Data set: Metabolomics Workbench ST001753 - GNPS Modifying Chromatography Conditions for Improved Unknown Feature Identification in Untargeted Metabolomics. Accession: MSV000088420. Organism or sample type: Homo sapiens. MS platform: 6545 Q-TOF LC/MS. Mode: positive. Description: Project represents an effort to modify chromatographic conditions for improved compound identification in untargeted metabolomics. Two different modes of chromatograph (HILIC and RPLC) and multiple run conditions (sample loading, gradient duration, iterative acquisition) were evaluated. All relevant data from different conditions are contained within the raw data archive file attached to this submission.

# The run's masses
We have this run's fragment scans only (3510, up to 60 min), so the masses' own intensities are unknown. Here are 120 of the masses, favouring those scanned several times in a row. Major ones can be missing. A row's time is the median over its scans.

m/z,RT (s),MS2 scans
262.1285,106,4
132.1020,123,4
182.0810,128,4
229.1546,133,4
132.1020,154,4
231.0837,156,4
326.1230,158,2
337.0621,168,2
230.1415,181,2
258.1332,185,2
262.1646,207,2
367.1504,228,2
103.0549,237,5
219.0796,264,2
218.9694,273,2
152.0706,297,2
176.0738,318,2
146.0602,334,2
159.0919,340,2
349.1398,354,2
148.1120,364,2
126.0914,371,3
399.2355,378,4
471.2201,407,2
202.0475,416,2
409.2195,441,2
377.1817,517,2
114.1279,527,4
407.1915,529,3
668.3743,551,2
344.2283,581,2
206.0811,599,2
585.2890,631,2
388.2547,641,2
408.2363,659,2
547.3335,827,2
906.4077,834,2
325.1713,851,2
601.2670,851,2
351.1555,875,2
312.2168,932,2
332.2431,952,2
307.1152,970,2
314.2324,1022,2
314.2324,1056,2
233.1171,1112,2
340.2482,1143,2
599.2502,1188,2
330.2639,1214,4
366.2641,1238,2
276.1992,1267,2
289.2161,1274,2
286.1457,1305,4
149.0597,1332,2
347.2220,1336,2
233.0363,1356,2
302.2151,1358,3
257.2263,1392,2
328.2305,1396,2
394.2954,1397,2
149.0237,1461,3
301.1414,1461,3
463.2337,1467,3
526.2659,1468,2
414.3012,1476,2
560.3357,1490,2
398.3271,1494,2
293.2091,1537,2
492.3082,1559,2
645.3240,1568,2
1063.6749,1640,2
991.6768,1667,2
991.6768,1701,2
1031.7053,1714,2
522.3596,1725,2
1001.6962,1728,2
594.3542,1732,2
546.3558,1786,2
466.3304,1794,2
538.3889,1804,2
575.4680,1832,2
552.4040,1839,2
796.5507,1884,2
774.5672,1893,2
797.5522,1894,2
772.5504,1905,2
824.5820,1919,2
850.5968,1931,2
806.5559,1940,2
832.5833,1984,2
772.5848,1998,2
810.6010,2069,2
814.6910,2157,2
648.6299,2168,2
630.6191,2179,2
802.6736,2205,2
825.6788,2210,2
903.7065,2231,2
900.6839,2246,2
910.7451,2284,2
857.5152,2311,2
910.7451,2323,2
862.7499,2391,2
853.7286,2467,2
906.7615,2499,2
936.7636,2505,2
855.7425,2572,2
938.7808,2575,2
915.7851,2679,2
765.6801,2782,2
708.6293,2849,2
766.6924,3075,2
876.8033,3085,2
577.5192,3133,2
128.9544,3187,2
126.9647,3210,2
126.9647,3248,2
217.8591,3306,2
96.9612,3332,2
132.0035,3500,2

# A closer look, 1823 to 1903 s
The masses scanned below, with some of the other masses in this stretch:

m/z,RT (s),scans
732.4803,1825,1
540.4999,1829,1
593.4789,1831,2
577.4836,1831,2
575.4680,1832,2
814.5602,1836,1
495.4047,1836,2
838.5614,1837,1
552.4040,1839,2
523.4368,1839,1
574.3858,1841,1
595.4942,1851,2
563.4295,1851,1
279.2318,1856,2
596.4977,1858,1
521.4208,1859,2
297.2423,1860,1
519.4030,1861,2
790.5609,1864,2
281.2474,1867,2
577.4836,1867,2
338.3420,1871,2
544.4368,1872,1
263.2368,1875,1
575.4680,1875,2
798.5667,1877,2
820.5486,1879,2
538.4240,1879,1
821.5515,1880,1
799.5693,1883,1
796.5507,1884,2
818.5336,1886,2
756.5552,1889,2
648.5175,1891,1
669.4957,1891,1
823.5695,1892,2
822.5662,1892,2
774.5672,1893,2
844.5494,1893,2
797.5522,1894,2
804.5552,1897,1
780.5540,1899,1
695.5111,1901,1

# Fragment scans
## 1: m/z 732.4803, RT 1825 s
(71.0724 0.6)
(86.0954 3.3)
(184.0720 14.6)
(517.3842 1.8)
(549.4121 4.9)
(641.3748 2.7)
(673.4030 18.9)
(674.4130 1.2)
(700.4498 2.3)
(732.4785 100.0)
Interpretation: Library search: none. Formula: undetermined. Precursor loses CH4O to 700.4498, C3H9N to 673.4030. Small ions: 86.0954 C5H12N+.

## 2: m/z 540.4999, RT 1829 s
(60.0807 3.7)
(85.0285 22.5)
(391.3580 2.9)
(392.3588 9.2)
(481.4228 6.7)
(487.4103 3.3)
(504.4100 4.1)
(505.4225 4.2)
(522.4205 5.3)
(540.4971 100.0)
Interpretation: Lipid: CAR 26:0 (C33H65NO4, [M+H]+). Branching and the place of the chain on the backbone are not determined.
Fragment ions: 60.0807: C3H10N+ | 85.0285: C4H5O2+ | 481.4228: C30H57O4+ (C3H9N lost) | 540.4971: C33H66NO4+ (precursor)

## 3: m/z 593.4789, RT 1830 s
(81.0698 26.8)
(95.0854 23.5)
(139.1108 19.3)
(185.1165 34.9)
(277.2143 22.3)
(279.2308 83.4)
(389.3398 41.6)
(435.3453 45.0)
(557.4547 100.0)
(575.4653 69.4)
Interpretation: Ion formula probably C36H65O6+. Confidence 0.74.
Fragment ions: 81.0698: C6H9+ | 95.0854: C7H11+ | 139.1108: C9H15O+ | 185.1165: C10H17O3+ | 277.2143: C18H29O2+ | 279.2308: C18H31O2+ | 389.3398: C26H45O2+ | 435.3453: C27H47O4+ (C9H18O2 lost) | 557.4547: C36H61O4+ (2 H2O lost) | 575.4653: C36H63O5+ (H2O lost)

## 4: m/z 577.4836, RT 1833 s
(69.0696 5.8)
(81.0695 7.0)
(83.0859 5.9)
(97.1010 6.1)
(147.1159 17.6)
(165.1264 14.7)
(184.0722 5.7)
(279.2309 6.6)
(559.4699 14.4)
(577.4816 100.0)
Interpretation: The ion is best explained as C36H65O5+.
Fragment ions: 69.0696: C5H9+ | 81.0695: C6H9+ | 83.0859: C6H11+ | 97.1010: C7H13+ | 147.1159: C11H15+ | 165.1264: C11H17O+ | 279.2309: C18H31O2+ | 559.4699: C36H63O4+ (H2O lost) | 577.4816: C36H65O5+ (precursor)

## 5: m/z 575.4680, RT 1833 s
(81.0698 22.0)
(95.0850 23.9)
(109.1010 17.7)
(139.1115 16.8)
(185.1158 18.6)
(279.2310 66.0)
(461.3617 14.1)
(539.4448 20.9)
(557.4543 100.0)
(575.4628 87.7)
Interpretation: Ion formula probably C36H63O5+. Another ion of the same compound would help confirm this. Confidence 0.71.
Fragment ions: 81.0698: C6H9+ | 95.0850: C7H11+ | 109.1010: C8H13+ | 139.1115: C9H15O+ | 185.1158: C10H17O3+ | 279.2310: C18H31O2+ | 461.3617: C29H49O4+ (C7H14O lost) | 539.4448: C36H59O3+ (2 H2O lost) | 557.4543: C36H61O4+ (H2O lost) | 575.4628: C36H63O5+ (precursor)

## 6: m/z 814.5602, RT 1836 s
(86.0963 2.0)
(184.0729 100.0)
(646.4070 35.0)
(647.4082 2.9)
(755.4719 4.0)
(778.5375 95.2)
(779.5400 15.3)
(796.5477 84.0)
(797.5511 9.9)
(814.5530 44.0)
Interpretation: Ion formula probably C44H81NO10P+. Confidence 0.83. Likely class: Glycerophospholipids.
Fragment ions: 184.0729: C5H15NO4P+ | 646.4070: C33H61NO9P+ (C11H20O lost) | 778.5375: C44H77NO8P+ (2 H2O lost) | 796.5477: C44H79NO9P+ (H2O lost) | 814.5530: C44H81NO10P+ (precursor)

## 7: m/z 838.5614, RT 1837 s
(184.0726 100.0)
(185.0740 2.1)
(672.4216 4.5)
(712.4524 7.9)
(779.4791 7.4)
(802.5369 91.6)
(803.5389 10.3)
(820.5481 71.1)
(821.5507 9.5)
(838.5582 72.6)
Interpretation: Ion formula probably C46H81NO10P+. Confidence 0.51.
Fragment ions: 184.0726: C5H15NO4P+ | 672.4216: C35H63NO9P+ (C11H18O lost) | 712.4524: C38H67NO9P+ (C8H14O lost) | 802.5369: C46H77NO8P+ (2 H2O lost) | 820.5481: C46H79NO9P+ (H2O lost) | 838.5582: C46H81NO10P+ (precursor)

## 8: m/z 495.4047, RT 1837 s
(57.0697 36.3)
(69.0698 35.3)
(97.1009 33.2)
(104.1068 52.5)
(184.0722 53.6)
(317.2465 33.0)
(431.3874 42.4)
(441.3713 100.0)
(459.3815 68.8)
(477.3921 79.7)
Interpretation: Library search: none. Formula: undetermined. Precursor loses H2O to 477.3921, 2 H2O to 459.3815, 3 H2O to 441.3713, CH2O2 + H2O to 431.3874. Small ions: 104.1068 C5H14NO+, 97.1009 C7H13+, 69.0698 C5H9+, 57.0697 C4H9+.

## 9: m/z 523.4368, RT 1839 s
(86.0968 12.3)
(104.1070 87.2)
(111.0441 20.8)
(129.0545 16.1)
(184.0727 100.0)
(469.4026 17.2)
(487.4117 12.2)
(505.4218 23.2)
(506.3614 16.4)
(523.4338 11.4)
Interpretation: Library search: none. Formula: undetermined. Precursor loses 3 H2O to 469.4026. Small ions: 111.0441 C6H7O2+, 104.1070 C5H14NO+, 86.0968 C5H12N+.

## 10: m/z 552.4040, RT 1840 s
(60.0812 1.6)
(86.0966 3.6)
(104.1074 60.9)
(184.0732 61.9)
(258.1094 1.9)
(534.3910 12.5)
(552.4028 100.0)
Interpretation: lysophosphatidylcholine; LPC 20:0; C28H58NO7P; [M+H]+.
Fragment ions: 86.0966: C5H12N+ | 104.1074: C5H14NO+ | 184.0732: C5H15NO4P+ | 534.3910: C28H57NO6P+ (H2O lost) | 552.4028: C28H59NO7P+ (precursor)

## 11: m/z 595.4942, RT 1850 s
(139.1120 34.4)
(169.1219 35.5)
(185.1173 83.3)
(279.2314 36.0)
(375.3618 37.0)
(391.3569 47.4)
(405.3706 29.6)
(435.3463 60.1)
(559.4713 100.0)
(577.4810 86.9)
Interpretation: Ion formula probably C36H67O6+. Confidence 0.73.
Fragment ions: 139.1120: C9H15O+ | 169.1219: C10H17O2+ | 185.1173: C10H17O3+ | 279.2314: C18H31O2+ | 375.3618: C26H47O+ | 391.3569: C26H47O2+ | 405.3706: C27H49O2+ (C9H18O4 lost) | 435.3463: C27H47O4+ (C9H20O2 lost) | 559.4713: C36H63O4+ (2 H2O lost) | 577.4810: C36H65O5+ (H2O lost)

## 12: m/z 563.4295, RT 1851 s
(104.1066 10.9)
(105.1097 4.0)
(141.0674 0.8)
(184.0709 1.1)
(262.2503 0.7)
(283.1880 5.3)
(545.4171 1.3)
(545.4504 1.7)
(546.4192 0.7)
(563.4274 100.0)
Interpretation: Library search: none. Formula: undetermined. Precursor loses H2O to 545.4171. Small ions: 104.1066 C5H14NO+.

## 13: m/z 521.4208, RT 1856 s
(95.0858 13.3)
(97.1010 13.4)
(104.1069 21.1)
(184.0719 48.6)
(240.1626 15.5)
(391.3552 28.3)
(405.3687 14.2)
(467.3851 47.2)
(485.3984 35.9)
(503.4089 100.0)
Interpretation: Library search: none. Formula: undetermined. Precursor loses H2O to 503.4089, 2 H2O to 485.3984. Small ions: 104.1069 C5H14NO+, 97.1010 C7H13+, 95.0858 C7H11+.

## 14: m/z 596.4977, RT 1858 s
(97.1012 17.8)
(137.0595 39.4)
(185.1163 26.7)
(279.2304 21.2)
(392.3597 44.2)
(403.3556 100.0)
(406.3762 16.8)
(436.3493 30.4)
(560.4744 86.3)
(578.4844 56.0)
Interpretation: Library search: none. Formula: undetermined. Precursor loses H2O to 578.4844, 2 H2O to 560.4744. Small ions: 97.1012 C7H13+.

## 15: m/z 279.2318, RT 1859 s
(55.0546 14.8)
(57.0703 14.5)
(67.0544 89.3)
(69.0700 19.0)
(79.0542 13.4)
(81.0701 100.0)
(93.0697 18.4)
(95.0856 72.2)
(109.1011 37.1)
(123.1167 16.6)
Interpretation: Composition C18H31O2+; not identified further. Confidence 1.00.
Fragment ions: 55.0546: C4H7+ | 57.0703: C4H9+ | 67.0544: C5H7+ | 69.0700: C5H9+ | 79.0542: C6H7+ | 81.0701: C6H9+ (C12H22O2 lost) | 93.0697: C7H9+ (C11H22O2 lost) | 95.0856: C7H11+ (C11H20O2 lost) | 109.1011: C8H13+ (C10H18O2 lost) | 123.1167: C9H15+ (C9H16O2 lost)

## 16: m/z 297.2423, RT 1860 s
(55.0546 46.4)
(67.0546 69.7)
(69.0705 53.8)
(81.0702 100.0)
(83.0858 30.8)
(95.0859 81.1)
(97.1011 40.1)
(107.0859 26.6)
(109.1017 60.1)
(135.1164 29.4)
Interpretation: Tentatively the lipid FA 18:1;O2 (C18H34O4, [M+H-H2O]+). Confidence 0.54.
Fragment ions: 55.0546: C4H7+ | 67.0546: C5H7+ | 69.0705: C5H9+ | 81.0702: C6H9+ | 83.0858: C6H11+ | 95.0859: C7H11+ | 97.1011: C7H13+ | 107.0859: C8H11+ (C10H22O3 lost) | 109.1017: C8H13+ (C10H20O3 lost) | 135.1164: C10H15+ (C8H18O3 lost)

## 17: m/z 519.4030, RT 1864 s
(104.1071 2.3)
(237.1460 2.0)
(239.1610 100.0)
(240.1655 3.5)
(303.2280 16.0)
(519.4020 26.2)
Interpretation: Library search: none. Tentative formulas, best first: C27H55N2O7+, score 0.09.

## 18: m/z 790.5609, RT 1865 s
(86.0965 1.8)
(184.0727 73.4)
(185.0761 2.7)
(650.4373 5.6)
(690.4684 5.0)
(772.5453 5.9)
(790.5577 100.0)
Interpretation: Ion C42H81NO10P+, likely [M+H]+ of C42H80NO10P; structure open. Confidence 0.92. Likely class: Glycerophospholipids.
Fragment ions: 184.0727: C5H15NO4P+ | 650.4373: C33H65NO9P+ (C9H16O lost) | 690.4684: C36H69NO9P+ (C6H12O lost) | 772.5453: C42H79NO9P+ (H2O lost) | 790.5577: C42H81NO10P+ (precursor)

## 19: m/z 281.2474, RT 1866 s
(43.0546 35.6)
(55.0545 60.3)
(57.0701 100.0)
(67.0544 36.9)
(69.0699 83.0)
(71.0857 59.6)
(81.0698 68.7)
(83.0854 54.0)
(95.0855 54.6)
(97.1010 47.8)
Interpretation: Composition C18H33O2+; not identified further. Confidence 1.00. Likely class: Fatty Acyls.
Fragment ions: 43.0546: C3H7+ | 55.0545: C4H7+ | 57.0701: C4H9+ | 67.0544: C5H7+ | 69.0699: C5H9+ | 71.0857: C5H11+ | 81.0698: C6H9+ | 83.0854: C6H11+ (C12H22O2 lost) | 95.0855: C7H11+ (C11H22O2 lost) | 97.1010: C7H13+ (C11H20O2 lost)

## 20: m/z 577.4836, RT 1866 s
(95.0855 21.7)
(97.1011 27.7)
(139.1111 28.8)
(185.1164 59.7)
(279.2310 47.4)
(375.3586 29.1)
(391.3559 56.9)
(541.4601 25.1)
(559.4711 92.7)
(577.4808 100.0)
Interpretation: Ion formula probably C36H65O5+. Confidence 0.71.
Fragment ions: 95.0855: C7H11+ | 97.1011: C7H13+ | 139.1111: C9H15O+ | 185.1164: C10H17O3+ | 279.2310: C18H31O2+ | 391.3559: C26H47O2+ (C10H18O3 lost) | 541.4601: C36H61O3+ (2 H2O lost) | 559.4711: C36H63O4+ (H2O lost) | 577.4808: C36H65O5+ (precursor)

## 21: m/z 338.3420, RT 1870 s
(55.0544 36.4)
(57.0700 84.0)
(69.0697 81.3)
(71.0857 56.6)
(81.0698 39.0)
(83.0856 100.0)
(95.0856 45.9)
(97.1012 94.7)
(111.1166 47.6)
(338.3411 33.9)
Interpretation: Ion C22H44NO+, likely [M+H]+ of C22H43NO; structure open. Confidence 0.93. Likely class: Fatty Acyls.
Fragment ions: 55.0544: C4H7+ | 57.0700: C4H9+ | 69.0697: C5H9+ | 71.0857: C5H11+ | 81.0698: C6H9+ | 83.0856: C6H11+ | 95.0856: C7H11+ | 97.1012: C7H13+ | 111.1166: C8H15+ | 338.3411: C22H44NO+ (precursor)

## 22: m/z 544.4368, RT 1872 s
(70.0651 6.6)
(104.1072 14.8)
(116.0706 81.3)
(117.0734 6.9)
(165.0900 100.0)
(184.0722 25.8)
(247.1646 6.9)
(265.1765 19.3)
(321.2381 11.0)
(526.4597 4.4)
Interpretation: Ion formula probably C34H58NO4+. Confidence 0.76.
Fragment ions: 70.0651: C4H8N+ | 104.1072: C5H14NO+ | 116.0706: C5H10NO2+ | 165.0900: C10H13O2+

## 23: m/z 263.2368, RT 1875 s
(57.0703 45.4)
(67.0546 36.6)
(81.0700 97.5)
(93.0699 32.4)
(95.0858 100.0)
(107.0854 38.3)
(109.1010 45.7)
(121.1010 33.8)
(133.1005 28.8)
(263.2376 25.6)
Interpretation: Composition C18H31O+; not identified further. Confidence 1.00. Likely class: Fatty Acyls.
Fragment ions: 57.0703: C4H9+ | 67.0546: C5H7+ (C13H24O lost) | 81.0700: C6H9+ (C12H22O lost) | 93.0699: C7H9+ (C11H22O lost) | 95.0858: C7H11+ (C11H20O lost) | 107.0854: C8H11+ (C10H20O lost) | 109.1010: C8H13+ (C10H18O lost) | 121.1010: C9H13+ (C9H18O lost) | 133.1005: C10H13+ (C8H18O lost) | 263.2376: C18H31O+ (precursor)

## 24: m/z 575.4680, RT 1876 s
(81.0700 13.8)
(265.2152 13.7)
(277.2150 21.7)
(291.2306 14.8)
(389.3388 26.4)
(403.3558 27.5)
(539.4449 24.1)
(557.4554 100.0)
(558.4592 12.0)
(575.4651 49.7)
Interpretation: Composition C36H63O5+; not identified further. Confidence 0.92.
Fragment ions: 81.0700: C6H9+ | 265.2152: C17H29O2+ | 277.2150: C18H29O2+ | 291.2306: C19H31O2+ | 389.3388: C26H45O2+ (C10H18O3 lost) | 403.3558: C27H47O2+ (C9H16O3 lost) | 539.4449: C36H59O3+ (2 H2O lost) | 557.4554: C36H61O4+ (H2O lost) | 575.4651: C36H63O5+ (precursor)

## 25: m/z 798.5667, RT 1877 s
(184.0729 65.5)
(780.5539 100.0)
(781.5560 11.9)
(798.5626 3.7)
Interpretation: [M+H]+ of PC 36:4;O, C44H80NO9P. Confidence 0.92.
Fragment ions: 184.0729: C5H15NO4P+ | 780.5539: C44H79NO8P+ (H2O lost) | 798.5626: C44H81NO9P+ (precursor)

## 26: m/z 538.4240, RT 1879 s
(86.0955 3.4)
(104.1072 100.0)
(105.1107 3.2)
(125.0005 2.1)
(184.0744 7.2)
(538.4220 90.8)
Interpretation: Composition C28H61NO6P+; not identified further. Confidence 1.00. Likely class: Glycerophospholipids.
Fragment ions: 104.1072: C5H14NO+ | 538.4220: C28H61NO6P+ (precursor)

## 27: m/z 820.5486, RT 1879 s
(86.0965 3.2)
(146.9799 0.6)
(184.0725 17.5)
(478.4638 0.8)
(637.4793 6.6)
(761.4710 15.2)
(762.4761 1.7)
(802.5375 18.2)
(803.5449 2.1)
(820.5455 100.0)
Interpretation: Appears at about the same time as scan 25, and together they fit one molecule, C44H80NO9P, as [M+H]+ there and [M+Na]+ here. So this ion is probably C44H80NNaO9P+.
Fragment ions: 86.0965: C5H12N+ | 761.4710: C41H71NaO9P+ (C3H9N lost) | 802.5375: C44H78NNaO8P+ (H2O lost) | 803.5449: C44H79NNaO8P+• | 820.5455: C44H80NNaO9P+ (precursor)

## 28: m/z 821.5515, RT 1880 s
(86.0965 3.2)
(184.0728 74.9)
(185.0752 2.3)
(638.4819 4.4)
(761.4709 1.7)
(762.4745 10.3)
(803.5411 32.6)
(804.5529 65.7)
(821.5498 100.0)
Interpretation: Ion formula probably C44H80NNaO9P+. Confidence 0.85. Likely class: Glycerophospholipids. The selected precursor is its M+1 isotope peak.

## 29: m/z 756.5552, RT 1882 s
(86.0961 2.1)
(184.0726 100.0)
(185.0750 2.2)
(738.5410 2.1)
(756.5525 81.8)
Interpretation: Ion C42H79NO8P+, likely [M+H]+ of C42H78NO8P; structure open. Confidence 0.95. Likely class: Glycerophospholipids.
Fragment ions: 184.0726: C5H15NO4P+ | 756.5525: C42H79NO8P+ (precursor)

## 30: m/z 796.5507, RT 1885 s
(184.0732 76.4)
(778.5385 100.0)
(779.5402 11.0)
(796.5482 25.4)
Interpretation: Ion C44H79NO9P+, likely [M+H]+ of C44H78NO9P; structure open. Confidence 0.75.
Fragment ions: 184.0732: C5H15NO4P+ | 778.5385: C44H77NO8P+ (H2O lost) | 796.5482: C44H79NO9P+ (precursor)

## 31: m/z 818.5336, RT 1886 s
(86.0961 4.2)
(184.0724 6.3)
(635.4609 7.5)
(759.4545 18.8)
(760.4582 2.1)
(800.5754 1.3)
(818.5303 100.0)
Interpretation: Appears at about the same time as scan 30, and together they fit one molecule, C44H78NO9P, as [M+H]+ there and [M+Na]+ here. Tentatively the lipid PC 36:5;O (C44H78NO9P, [M+Na]+). Another ion of the same compound would help confirm this. Confidence 0.66.
Fragment ions: 86.0961: C5H12N+ | 759.4545: C41H69NaO9P+ (C3H9N lost) | 818.5303: C44H78NNaO9P+ (precursor)

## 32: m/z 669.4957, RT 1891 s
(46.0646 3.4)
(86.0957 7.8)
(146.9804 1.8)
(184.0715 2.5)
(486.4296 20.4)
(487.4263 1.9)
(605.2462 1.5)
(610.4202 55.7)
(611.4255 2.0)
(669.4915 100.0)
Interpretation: Tentatively the lipid SM 30:1;O2 (C35H71N2O6P, [M+Na]+). Confidence 0.51.
Fragment ions: 46.0646: C2H8N+ | 86.0957: C5H12N+ | 610.4202: C32H62NNaO6P+ (C3H9N lost) | 669.4915: C35H71N2NaO6P+ (precursor)

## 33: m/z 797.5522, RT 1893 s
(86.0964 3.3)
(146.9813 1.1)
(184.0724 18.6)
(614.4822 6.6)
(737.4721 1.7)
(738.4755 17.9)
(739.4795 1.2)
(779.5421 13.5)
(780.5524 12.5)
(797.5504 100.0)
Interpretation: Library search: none. Formula: undetermined. Precursor loses H2O to 779.5421, C3H9N to 738.4755. Small ions: 86.0964 C5H12N+.

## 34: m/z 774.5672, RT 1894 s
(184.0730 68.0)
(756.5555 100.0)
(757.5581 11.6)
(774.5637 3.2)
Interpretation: Ion C42H81NO9P+, likely [M+H]+ of C42H80NO9P; structure open. Confidence 0.79. Likely class: Glycerophospholipids.
Fragment ions: 184.0730: C5H15NO4P+ | 756.5555: C42H79NO8P+ (H2O lost) | 774.5637: C42H81NO9P+ (precursor)

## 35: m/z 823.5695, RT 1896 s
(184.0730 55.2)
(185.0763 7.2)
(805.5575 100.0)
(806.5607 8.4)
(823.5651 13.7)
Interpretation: Likely the lipid PC 38:6;O (C46H80NO9P, [M+H]+). The selected precursor is its M+1 isotope peak. Confidence 0.76.

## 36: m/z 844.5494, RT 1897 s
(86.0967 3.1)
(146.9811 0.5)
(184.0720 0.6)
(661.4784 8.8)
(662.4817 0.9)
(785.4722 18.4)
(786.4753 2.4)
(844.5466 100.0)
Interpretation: [M+Na]+ of PC 38:6;O, C46H80NO9P. Confidence 0.94.
Fragment ions: 86.0967: C5H12N+ | 785.4722: C43H71NaO9P+ (C3H9N lost) | 844.5466: C46H80NNaO9P+ (precursor)

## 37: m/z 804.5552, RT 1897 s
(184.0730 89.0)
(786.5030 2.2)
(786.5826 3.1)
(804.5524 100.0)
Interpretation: phosphatidylcholine; PC 38:7; C46H78NO8P; [M+H]+.
Fragment ions: 184.0730: C5H15NO4P+ | 804.5524: C46H79NO8P+ (precursor)

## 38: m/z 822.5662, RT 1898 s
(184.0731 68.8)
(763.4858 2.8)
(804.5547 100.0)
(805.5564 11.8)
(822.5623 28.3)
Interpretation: Comes out with scan 36, and the two masses fit one molecule, C46H80NO9P, as [M+Na]+ there and [M+H]+ here. Likely the lipid PC 38:6;O (C46H80NO9P, [M+H]+). Confidence 0.82.
Fragment ions: 184.0731: C5H15NO4P+ | 804.5547: C46H79NO8P+ (H2O lost) | 822.5623: C46H81NO9P+ (precursor)

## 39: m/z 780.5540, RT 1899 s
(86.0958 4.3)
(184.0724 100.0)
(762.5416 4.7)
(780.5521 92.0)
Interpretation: Ion C44H79NO8P+, likely [M+H]+ of C44H78NO8P; structure open. Confidence 1.00. Likely class: Glycerophospholipids.
Fragment ions: 86.0958: C5H12N+ | 184.0724: C5H15NO4P+ | 762.5416: C44H77NO7P+ (H2O lost) | 780.5521: C44H79NO8P+ (precursor)

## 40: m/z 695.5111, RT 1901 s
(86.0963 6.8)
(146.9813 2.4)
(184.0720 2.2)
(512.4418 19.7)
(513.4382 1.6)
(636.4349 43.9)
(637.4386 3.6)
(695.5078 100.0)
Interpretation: Ion C37H73N2NaO6P+, likely [M+Na]+ of C37H73N2O6P; structure open. Confidence 0.97.
Fragment ions: 86.0963: C5H12N+ | 146.9813: C2H5NaO4P+ | 512.4418: C32H59NNaO2+ (C5H14NO4P lost) | 636.4349: C34H64NNaO6P+ (C3H9N lost) | 695.5078: C37H73N2NaO6P+ (precursor)

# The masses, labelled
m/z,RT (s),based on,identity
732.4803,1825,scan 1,unknown
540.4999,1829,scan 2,"CAR 26:0, C33H65NO4 [M+H]+"
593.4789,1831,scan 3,tentatively C36H65O6+
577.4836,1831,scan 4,C36H65O5+
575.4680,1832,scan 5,tentatively C36H63O5+
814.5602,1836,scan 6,tentatively C44H81NO10P+
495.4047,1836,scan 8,unknown
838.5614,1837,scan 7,tentatively C46H81NO10P+
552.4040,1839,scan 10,"LPC 20:0, C28H58NO7P [M+H]+"
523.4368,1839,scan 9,unknown
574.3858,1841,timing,probably [M+Na]+ of the molecule that gives 552.4040 (LPC 20:0)
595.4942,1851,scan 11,tentatively C36H67O6+
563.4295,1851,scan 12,unknown
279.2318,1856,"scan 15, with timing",probably [M+H-2H2O]+ of the molecule that gives 297.2423 (tentatively FA 18:1;O2)
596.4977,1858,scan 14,unknown
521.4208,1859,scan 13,unknown
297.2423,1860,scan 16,"tentatively FA 18:1;O2, C18H34O4 [M+H-H2O]+"
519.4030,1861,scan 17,unknown
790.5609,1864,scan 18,probably C42H80NO10P [M+H]+
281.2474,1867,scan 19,C18H33O2+
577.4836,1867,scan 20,tentatively C36H65O5+
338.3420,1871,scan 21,probably C22H43NO [M+H]+
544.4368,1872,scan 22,tentatively C34H58NO4+
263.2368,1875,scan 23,C18H31O+
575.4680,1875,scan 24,C36H63O5+
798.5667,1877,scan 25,"PC 36:4;O, C44H80NO9P [M+H]+"
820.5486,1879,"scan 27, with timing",probably [M+Na]+ of the molecule that gives 798.5667 (PC 36:4;O)
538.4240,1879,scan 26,C28H61NO6P+
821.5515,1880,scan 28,perhaps an isotope peak of C44H80NNaO9P+
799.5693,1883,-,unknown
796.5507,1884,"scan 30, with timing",probably [M+H]+ of the molecule that gives 818.5336 (tentatively PC 36:5;O)
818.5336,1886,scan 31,"tentatively PC 36:5;O, C44H78NO9P [M+Na]+"
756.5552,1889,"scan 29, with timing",probably [M+H-H2O]+ of the molecule that gives 774.5672 (C42H80NO9P)
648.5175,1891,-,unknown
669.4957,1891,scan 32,"tentatively SM 30:1;O2, C35H71N2O6P [M+Na]+"
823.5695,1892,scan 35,perhaps an isotope peak of C46H81NO9P+
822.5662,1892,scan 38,"likely PC 38:6;O, C46H80NO9P [M+H]+"
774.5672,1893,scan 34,probably C42H80NO9P [M+H]+
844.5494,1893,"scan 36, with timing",probably [M+Na]+ of the molecule that gives 822.5662 (likely PC 38:6;O)
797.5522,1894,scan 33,unknown
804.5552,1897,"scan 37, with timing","PC 38:7, C46H78NO8P [M+H]+, though it may just be [M+H-H2O]+ of the molecule that gives 822.5662 (likely PC 38:6;O)"
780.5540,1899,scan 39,probably C44H78NO8P [M+H]+
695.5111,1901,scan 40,probably C37H73N2O6P [M+Na]+

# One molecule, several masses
- At 1839 s, 2 masses probably come from one molecule, LPC 20:0 (C28H58NO7P): 552.4040 [M+H]+ and 574.3858 [M+Na]+.
- At 1860 s, 2 masses probably come from one molecule, tentatively FA 18:1;O2 (C18H34O4): 297.2423 [M+H-H2O]+ and 279.2318 [M+H-2H2O]+.
- At 1877 s, 2 masses probably come from one molecule, PC 36:4;O (C44H80NO9P): 798.5667 [M+H]+ and 820.5486 [M+Na]+.
- At 1886 s, 2 masses probably come from one molecule, tentatively PC 36:5;O (C44H78NO9P): 818.5336 [M+Na]+ and 796.5507 [M+H]+.
- At 1892 s, 2 masses probably come from one molecule, likely PC 38:6;O (C46H80NO9P): 822.5662 [M+H]+ and 844.5494 [M+Na]+.
- At 1893 s, 2 masses probably come from one molecule, C42H80NO9P: 774.5672 [M+H]+ and 756.5552 [M+H-H2O]+.